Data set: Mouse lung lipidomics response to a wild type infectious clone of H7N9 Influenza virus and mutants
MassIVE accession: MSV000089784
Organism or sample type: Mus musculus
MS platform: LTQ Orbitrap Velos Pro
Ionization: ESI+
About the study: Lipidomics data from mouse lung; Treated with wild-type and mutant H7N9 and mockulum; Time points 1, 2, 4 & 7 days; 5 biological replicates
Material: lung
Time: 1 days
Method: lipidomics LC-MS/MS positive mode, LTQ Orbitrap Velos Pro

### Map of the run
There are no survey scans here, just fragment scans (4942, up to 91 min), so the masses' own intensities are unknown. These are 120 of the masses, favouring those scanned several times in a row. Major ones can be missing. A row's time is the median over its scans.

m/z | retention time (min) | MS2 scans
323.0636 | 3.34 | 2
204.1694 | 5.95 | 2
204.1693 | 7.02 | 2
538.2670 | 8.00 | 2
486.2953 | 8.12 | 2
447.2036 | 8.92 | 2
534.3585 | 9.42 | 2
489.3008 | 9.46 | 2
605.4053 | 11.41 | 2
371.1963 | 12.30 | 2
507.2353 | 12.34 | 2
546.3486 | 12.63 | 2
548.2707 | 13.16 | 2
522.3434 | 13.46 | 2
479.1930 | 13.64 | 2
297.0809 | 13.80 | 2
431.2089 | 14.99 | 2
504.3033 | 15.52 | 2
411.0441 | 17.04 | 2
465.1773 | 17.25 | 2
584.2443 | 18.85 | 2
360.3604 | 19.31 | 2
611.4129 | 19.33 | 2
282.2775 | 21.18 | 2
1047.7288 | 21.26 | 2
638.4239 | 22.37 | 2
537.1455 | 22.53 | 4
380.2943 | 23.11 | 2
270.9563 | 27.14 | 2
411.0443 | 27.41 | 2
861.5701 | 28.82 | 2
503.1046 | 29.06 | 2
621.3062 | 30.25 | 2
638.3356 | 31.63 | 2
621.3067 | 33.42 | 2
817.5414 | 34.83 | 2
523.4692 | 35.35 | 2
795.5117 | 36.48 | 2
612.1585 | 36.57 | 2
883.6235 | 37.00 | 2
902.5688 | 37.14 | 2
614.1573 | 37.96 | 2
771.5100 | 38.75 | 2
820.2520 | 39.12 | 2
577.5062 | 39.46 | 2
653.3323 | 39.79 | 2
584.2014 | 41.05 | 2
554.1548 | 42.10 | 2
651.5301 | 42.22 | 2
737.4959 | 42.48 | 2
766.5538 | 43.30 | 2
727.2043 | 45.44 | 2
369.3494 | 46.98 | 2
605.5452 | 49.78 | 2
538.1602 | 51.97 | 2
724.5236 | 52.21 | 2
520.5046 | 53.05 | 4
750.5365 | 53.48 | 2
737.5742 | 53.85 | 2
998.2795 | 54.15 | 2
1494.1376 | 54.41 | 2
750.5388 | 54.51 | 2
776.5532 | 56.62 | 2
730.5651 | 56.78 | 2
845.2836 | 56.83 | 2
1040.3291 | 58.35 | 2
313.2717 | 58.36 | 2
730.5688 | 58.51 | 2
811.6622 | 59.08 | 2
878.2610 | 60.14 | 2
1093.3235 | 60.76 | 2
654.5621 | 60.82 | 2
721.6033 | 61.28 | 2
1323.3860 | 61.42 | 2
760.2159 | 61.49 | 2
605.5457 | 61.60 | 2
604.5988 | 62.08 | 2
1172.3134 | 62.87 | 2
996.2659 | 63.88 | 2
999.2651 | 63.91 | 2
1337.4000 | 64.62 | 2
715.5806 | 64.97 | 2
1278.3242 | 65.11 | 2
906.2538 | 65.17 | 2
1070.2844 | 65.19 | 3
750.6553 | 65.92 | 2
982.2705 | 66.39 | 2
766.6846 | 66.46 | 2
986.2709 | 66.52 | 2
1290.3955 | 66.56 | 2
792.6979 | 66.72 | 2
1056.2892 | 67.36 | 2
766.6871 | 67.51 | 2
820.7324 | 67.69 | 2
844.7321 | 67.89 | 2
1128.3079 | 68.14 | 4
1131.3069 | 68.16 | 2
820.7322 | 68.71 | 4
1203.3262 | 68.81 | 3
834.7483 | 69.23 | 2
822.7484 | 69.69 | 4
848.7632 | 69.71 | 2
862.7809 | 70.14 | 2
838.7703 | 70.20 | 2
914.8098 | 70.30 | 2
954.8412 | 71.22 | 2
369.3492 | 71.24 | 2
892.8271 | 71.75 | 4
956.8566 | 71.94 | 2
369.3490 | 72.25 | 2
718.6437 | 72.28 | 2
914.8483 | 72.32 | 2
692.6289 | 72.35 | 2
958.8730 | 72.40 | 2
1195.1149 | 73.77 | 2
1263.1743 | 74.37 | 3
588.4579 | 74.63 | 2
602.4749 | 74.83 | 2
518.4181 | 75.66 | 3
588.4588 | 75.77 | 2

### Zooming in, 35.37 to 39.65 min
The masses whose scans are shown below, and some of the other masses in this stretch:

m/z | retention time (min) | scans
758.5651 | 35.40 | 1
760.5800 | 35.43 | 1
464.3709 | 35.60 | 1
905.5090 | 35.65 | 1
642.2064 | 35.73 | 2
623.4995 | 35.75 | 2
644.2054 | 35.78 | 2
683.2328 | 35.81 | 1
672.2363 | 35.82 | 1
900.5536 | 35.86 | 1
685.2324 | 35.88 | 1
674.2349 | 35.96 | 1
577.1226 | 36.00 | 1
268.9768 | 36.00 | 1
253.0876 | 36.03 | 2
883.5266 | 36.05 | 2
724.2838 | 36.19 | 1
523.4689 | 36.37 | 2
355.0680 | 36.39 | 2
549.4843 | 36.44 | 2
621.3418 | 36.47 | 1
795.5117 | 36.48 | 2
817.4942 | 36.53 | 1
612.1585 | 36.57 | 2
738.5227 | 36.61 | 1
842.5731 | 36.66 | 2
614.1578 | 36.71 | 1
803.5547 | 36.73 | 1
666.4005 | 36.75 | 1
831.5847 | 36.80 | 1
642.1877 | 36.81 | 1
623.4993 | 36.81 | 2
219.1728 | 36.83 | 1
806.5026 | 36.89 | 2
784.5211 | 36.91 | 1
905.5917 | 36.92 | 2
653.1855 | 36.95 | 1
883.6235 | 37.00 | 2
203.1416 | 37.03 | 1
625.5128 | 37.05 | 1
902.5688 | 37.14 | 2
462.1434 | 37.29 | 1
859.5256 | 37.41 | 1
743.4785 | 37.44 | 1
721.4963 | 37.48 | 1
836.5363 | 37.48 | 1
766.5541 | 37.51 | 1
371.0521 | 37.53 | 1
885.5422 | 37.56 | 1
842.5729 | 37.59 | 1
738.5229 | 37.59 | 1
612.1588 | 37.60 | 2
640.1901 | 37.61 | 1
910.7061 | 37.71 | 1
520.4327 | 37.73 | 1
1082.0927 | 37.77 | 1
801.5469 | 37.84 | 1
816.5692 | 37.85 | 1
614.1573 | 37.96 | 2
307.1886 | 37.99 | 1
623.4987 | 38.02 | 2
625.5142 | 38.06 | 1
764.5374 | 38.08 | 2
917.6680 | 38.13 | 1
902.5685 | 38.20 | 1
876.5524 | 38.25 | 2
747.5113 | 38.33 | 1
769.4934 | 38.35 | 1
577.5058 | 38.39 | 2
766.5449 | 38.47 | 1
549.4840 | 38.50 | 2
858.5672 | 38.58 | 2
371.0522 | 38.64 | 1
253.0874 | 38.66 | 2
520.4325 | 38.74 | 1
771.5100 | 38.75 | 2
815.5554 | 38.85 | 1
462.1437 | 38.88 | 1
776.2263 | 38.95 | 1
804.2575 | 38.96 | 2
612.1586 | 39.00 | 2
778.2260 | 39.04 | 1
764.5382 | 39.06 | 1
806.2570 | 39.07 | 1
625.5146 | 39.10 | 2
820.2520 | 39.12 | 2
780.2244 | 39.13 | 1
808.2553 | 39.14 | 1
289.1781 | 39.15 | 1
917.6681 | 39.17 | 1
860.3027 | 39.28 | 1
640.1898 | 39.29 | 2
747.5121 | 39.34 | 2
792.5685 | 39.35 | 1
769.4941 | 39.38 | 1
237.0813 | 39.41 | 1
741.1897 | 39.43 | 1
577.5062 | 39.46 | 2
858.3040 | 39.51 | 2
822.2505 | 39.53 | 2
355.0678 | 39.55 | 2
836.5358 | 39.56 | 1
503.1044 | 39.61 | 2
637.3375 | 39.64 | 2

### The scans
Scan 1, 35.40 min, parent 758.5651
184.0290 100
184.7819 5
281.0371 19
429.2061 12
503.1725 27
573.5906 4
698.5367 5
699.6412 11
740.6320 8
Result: Tentative composition C42H81NO8P+.

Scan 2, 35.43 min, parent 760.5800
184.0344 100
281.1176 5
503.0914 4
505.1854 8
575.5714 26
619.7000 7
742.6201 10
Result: Tentative composition C42H83NO8P+.

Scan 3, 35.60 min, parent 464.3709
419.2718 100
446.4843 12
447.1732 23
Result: Tentative composition C28H50NO4+. This scan alone may not settle the call. Some main peaks are unassigned, so the spectrum may be mixed.

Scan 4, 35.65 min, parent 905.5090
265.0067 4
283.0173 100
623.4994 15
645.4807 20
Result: [M+Na]+ of PI 38:6, C47H79O13P.
Assigned peaks:
265.0067 C6H11NaO8P+
283.0173 C6H13NaO9P+

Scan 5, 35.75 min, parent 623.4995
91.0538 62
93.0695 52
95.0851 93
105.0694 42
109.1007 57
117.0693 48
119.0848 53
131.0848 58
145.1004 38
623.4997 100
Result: Ion C41H67O4+, likely [M+H-H2O]+ of C41H68O5; structure open.
Assigned peaks:
91.0538 C7H7+
93.0695 C7H9+
95.0851 C7H11+
105.0694 C8H9+
109.1007 C8H13+
117.0693 C9H9+
119.0848 C9H11+
131.0848 C10H11+
145.1004 C11H13+
623.4997 precursor

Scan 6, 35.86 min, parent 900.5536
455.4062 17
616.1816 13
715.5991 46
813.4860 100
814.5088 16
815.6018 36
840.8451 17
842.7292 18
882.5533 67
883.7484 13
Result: Tentative composition C47H83NO13P+. Another ion of the same compound would help confirm this.

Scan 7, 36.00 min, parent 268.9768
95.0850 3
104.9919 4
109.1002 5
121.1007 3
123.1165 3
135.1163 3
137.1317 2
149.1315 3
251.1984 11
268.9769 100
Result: Unknown.

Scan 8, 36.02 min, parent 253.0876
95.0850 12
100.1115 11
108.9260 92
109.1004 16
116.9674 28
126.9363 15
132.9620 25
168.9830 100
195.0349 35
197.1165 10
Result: By mass alone: 109.1004 C8H13+, 95.0850 C7H11+.

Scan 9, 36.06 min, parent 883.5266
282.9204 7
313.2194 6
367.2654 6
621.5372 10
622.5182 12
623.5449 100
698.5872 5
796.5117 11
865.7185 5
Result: Tentative composition C47H80O13P+. This scan alone may not settle the call.

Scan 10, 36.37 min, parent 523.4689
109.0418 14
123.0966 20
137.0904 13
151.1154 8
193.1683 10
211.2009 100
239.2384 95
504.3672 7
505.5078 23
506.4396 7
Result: Composition C33H63O4+; not identified further. This scan alone may not settle the call.

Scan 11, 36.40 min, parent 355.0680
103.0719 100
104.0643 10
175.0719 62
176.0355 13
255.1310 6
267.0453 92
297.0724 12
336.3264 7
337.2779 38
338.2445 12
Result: Likely siloxane background ion. This scan alone may not settle the call.

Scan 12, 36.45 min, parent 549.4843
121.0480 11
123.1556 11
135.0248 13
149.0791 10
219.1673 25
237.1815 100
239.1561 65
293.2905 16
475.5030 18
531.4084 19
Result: Composition C35H65O4+; not identified further. This scan alone may not settle the call.

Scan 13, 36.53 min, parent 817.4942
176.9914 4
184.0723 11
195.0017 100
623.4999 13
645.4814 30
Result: Tentative composition C44H75NaO10P+.
Assigned peaks:
176.9914 C3H7NaO5P+
195.0017 C3H9NaO6P+

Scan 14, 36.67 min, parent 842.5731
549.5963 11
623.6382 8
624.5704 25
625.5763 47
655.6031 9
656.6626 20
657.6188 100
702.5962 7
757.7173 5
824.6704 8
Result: Tentative composition C46H83NO10P+. What was isolated is the M+2 isotope of that ion.

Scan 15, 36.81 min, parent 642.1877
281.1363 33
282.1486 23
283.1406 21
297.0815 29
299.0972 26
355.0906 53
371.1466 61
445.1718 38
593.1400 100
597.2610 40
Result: Tentative formulas, best first: C30H32N3O13+ 0.11.

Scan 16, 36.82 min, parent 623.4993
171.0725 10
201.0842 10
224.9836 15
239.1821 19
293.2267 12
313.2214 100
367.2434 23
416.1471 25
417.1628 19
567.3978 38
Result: Composition C41H67O4+; not identified further. This scan alone may not settle the call. Some main peaks are unassigned, so the spectrum may be mixed.

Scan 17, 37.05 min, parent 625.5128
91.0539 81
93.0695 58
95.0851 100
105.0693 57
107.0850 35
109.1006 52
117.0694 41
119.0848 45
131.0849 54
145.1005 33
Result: Ion C41H69O4+, likely [M+H-H2O]+ of C41H70O5; structure open. Likely class: Glycerolipids.
Assigned peaks:
91.0539 C7H7+
93.0695 C7H9+
95.0851 C7H11+
105.0693 C8H9+
107.0850 C8H11+
109.1006 C8H13+
117.0694 C9H9+
119.0848 C9H11+
131.0849 C10H11+
145.1005 C11H13+

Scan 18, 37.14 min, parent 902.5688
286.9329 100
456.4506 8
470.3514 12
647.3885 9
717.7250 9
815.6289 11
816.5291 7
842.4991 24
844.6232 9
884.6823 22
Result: Tentative composition C47H85NO13P+.

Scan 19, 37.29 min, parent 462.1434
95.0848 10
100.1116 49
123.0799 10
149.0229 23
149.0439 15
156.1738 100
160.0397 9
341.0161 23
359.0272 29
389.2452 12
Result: By mass alone: 156.1738 C10H22N+, 149.0439 C5H9O5+, 123.0799 C8H11O+, 100.1116 C6H14N+, 95.0848 C7H11+.

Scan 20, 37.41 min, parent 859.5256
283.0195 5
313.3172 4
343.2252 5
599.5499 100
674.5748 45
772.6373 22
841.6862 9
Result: A weak lead: PI 34:1, C43H81O13P, [M+Na]+.
Assigned peaks:
343.2252 C22H31O3+

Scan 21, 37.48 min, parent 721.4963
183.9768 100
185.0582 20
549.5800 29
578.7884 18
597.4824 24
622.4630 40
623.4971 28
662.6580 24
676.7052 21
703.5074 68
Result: Tentative composition C38H74O10P+.

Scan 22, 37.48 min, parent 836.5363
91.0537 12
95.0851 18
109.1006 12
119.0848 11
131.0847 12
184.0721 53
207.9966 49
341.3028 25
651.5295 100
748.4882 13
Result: Composition C46H79NO10P+; not identified further.
Assigned peaks:
91.0537 C7H7+
95.0851 C7H11+
109.1006 C8H13+
119.0848 C9H11+
131.0847 C10H11+
184.0721 C5H15NO4P+
341.3028 C21H41O3+
748.4882 C42H71NO8P+ (C4H8O2 lost)

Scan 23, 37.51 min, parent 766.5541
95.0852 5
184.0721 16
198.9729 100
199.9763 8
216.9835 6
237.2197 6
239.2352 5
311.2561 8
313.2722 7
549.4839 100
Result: Tentative composition C40H81NO10P+.
Assigned peaks:
95.0852 C7H11+
184.0721 C5H15NO4P+
237.2197 C16H29O+
239.2352 C16H31O+
311.2561 C19H35O3+
313.2722 C19H37O3+
549.4839 C35H65O4+

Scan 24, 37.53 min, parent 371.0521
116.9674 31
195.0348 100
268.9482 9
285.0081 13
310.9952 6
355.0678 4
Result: Likely metal adduct ion.

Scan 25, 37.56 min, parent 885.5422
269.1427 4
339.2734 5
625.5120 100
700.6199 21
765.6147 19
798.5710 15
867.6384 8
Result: Likely the lipid PI 38:5 (C47H81O13P, [M+H]+).
Assigned peaks:
625.5120 C34H74O7P+

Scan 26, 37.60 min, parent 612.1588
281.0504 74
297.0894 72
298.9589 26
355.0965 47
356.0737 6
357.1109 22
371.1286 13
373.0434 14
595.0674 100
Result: Likely siloxane background ion. This scan alone may not settle the call.

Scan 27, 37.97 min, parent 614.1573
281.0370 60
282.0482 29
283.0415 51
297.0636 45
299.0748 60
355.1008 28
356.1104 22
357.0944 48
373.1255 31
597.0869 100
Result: Likely siloxane background ion. This scan alone may not settle the call.

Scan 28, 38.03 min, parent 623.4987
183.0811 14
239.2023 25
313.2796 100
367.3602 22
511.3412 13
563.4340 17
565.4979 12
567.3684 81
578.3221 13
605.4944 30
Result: Composition C41H67O4+; not identified further. This scan alone may not settle the call. Some main peaks are unassigned, so the spectrum may be mixed.

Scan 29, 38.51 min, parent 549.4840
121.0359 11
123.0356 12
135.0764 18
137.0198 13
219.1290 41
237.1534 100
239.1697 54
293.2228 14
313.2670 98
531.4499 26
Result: Composition C35H65O4+; not identified further. This scan alone may not settle the call. Some main peaks are unassigned, so the spectrum may be mixed.

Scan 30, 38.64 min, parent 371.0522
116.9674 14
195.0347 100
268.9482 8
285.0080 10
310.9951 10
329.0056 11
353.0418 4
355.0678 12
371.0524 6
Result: Likely metal adduct ion. This scan alone may not settle the call.

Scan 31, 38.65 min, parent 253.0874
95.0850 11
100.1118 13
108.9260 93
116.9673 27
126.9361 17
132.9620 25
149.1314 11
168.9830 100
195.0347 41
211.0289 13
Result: By mass alone: 149.1314 C11H17+, 95.0850 C7H11+.

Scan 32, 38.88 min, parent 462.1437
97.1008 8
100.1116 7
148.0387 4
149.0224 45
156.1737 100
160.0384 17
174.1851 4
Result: By mass alone: 156.1737 C10H22N+, 100.1116 C6H14N+, 97.1008 C7H13+.

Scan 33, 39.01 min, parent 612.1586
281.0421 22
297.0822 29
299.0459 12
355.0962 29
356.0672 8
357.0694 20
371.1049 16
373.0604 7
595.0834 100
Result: Likely siloxane background ion. This scan alone may not settle the call.

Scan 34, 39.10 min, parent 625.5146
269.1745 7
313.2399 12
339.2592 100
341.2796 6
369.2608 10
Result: Composition C41H69O4+; not identified further. This scan alone may not settle the call. Some main peaks are unassigned, so the spectrum may be mixed.

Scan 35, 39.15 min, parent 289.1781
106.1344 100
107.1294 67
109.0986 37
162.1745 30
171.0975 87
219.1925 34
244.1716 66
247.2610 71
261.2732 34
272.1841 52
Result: Tentative composition C18H25O3+. This scan alone may not settle the call. Some main peaks are unassigned, so the spectrum may be mixed.

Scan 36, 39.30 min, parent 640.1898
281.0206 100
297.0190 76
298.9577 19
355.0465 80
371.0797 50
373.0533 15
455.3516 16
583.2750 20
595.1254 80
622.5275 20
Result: Likely siloxane background ion. This scan alone may not settle the call.

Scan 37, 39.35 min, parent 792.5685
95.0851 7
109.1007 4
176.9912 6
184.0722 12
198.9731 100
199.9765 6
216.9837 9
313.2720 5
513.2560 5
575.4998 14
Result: Tentative composition C42H83NO10P+.
Assigned peaks:
95.0851 C7H11+
109.1007 C8H13+
184.0722 C5H15NO4P+
313.2720 C19H37O3+
575.4998 C37H67O4+

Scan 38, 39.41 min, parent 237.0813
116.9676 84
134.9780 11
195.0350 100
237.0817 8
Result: Likely inorganic or metal-containing ion.

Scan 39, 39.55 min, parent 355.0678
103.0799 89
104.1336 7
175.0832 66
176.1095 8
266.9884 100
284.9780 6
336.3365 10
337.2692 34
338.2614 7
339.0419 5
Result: Likely siloxane background ion. This scan alone may not settle the call.

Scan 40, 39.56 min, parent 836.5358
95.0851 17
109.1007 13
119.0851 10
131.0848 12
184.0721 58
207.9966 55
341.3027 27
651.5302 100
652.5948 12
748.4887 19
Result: Composition C46H79NO10P+; not identified further. Likely class: Glycerophospholipids.
Assigned peaks:
95.0851 C7H11+
109.1007 C8H13+
119.0851 C9H11+
131.0848 C10H11+
184.0721 C5H15NO4P+
341.3027 C21H41O3+
748.4887 C42H71NO8P+ (C4H8O2 lost)

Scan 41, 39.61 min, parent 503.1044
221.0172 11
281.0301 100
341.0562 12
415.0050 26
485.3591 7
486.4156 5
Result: Likely siloxane background ion. This scan alone may not settle the call.

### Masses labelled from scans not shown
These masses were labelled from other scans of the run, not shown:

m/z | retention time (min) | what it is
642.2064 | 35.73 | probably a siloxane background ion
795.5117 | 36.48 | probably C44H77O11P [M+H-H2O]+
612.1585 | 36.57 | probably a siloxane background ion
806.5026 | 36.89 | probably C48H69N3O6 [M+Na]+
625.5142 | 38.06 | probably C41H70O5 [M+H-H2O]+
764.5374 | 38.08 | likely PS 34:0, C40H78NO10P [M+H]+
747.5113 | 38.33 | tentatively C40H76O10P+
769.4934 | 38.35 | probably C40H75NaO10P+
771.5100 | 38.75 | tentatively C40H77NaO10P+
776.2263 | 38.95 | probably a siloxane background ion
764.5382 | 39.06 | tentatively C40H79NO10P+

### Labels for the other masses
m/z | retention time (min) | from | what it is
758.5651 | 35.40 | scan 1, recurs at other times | tentatively C42H81NO8P+ (perhaps background, or a peak's tail)
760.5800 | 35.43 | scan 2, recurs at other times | tentatively C42H83NO8P+ (perhaps background, or a peak's tail)
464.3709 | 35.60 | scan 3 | tentatively C28H50NO4+ (the spectrum may be mixed)
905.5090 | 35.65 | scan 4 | PI 38:6, C47H79O13P [M+Na]+
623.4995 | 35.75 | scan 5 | probably C41H68O5 [M+H-H2O]+
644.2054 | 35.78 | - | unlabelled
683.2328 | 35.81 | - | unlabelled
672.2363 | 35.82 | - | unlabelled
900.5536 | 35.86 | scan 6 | tentatively C47H83NO13P+
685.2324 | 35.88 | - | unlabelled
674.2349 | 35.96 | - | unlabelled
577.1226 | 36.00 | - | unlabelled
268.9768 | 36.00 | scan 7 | unlabelled
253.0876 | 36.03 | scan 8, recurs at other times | unlabelled (perhaps background, or a peak's tail)
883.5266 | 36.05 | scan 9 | tentatively C47H80O13P+
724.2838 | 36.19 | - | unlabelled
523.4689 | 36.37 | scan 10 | probably C33H63O4+
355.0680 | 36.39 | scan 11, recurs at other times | probably a siloxane background ion (perhaps background, or a peak's tail)
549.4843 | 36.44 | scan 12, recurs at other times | probably C35H65O4+ (perhaps background, or a peak's tail)
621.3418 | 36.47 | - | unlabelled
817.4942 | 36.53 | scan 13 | tentatively C44H75NaO10P+
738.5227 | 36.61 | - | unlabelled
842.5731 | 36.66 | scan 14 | perhaps an isotope peak of C46H83NO10P+
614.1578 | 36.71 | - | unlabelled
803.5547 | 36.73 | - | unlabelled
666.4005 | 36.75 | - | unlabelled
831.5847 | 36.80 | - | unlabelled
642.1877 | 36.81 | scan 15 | unlabelled
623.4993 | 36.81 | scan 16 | probably C41H67O4+ (the spectrum may be mixed)
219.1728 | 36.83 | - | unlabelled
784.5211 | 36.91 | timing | probably [M+H]+ of the molecule that gives 806.5026 (C48H69N3O6)
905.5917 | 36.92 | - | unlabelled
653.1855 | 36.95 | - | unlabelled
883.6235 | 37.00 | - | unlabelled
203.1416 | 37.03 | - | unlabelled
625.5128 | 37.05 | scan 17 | probably C41H70O5 [M+H-H2O]+
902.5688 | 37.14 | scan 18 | tentatively C47H85NO13P+
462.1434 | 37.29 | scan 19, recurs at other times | unlabelled (perhaps background, or a peak's tail)
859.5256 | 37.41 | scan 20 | tentatively PI 34:1, C43H81O13P [M+Na]+
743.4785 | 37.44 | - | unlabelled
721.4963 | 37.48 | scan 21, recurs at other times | tentatively C38H74O10P+ (perhaps background, or a peak's tail)
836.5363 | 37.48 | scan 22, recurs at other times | C46H79NO10P+ (perhaps background, or a peak's tail)
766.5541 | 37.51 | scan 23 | tentatively C40H81NO10P+
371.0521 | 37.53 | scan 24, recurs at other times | probably a metal adduct ion (perhaps background, or a peak's tail)
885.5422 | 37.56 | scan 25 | likely PI 38:5, C47H81O13P [M+H]+
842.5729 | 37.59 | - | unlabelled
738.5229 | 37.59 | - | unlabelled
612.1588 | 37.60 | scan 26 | probably a siloxane background ion
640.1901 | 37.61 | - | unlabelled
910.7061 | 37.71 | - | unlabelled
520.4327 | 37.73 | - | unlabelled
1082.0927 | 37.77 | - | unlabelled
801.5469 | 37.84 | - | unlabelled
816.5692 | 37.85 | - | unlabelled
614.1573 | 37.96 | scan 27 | probably a siloxane background ion
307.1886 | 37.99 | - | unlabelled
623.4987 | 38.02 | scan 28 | probably C41H67O4+ (the spectrum may be mixed)
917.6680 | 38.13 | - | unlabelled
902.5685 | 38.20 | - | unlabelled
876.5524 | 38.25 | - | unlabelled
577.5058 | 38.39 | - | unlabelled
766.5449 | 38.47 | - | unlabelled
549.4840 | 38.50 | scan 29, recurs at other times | probably C35H65O4+ (the spectrum may be mixed) (perhaps background, or a peak's tail)
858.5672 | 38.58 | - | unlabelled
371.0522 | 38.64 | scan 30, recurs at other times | probably a metal adduct ion (perhaps background, or a peak's tail)
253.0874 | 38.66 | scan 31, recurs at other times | unlabelled (perhaps background, or a peak's tail)
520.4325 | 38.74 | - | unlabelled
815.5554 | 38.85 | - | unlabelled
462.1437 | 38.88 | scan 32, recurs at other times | unlabelled (perhaps background, or a peak's tail)
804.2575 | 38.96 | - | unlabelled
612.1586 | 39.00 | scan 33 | probably a siloxane background ion
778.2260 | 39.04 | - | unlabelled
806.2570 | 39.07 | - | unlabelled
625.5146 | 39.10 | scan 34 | probably C41H69O4+ (the spectrum may be mixed)
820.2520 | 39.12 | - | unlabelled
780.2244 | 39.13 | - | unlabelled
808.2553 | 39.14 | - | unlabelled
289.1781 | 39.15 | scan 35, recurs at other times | tentatively C18H25O3+ (the spectrum may be mixed) (perhaps background, or a peak's tail)
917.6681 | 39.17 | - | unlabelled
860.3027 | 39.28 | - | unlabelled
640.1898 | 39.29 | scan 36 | probably a siloxane background ion
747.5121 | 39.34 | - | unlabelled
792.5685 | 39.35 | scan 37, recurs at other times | tentatively C42H83NO10P+ (perhaps background, or a peak's tail)
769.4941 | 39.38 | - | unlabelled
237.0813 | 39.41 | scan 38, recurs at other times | probably an inorganic or metal-containing ion (perhaps background, or a peak's tail)
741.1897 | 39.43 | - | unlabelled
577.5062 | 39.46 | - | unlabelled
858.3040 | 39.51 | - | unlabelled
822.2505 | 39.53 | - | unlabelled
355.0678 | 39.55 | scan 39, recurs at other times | probably a siloxane background ion (perhaps background, or a peak's tail)
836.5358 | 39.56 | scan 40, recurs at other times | C46H79NO10P+ (perhaps background, or a peak's tail)
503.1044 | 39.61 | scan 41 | probably a siloxane background ion
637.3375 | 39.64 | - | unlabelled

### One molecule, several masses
- At 36.89 min, 2 masses probably come from one molecule, C48H69N3O6: 806.5026 [M+Na]+ and 784.5211 [M+H]+.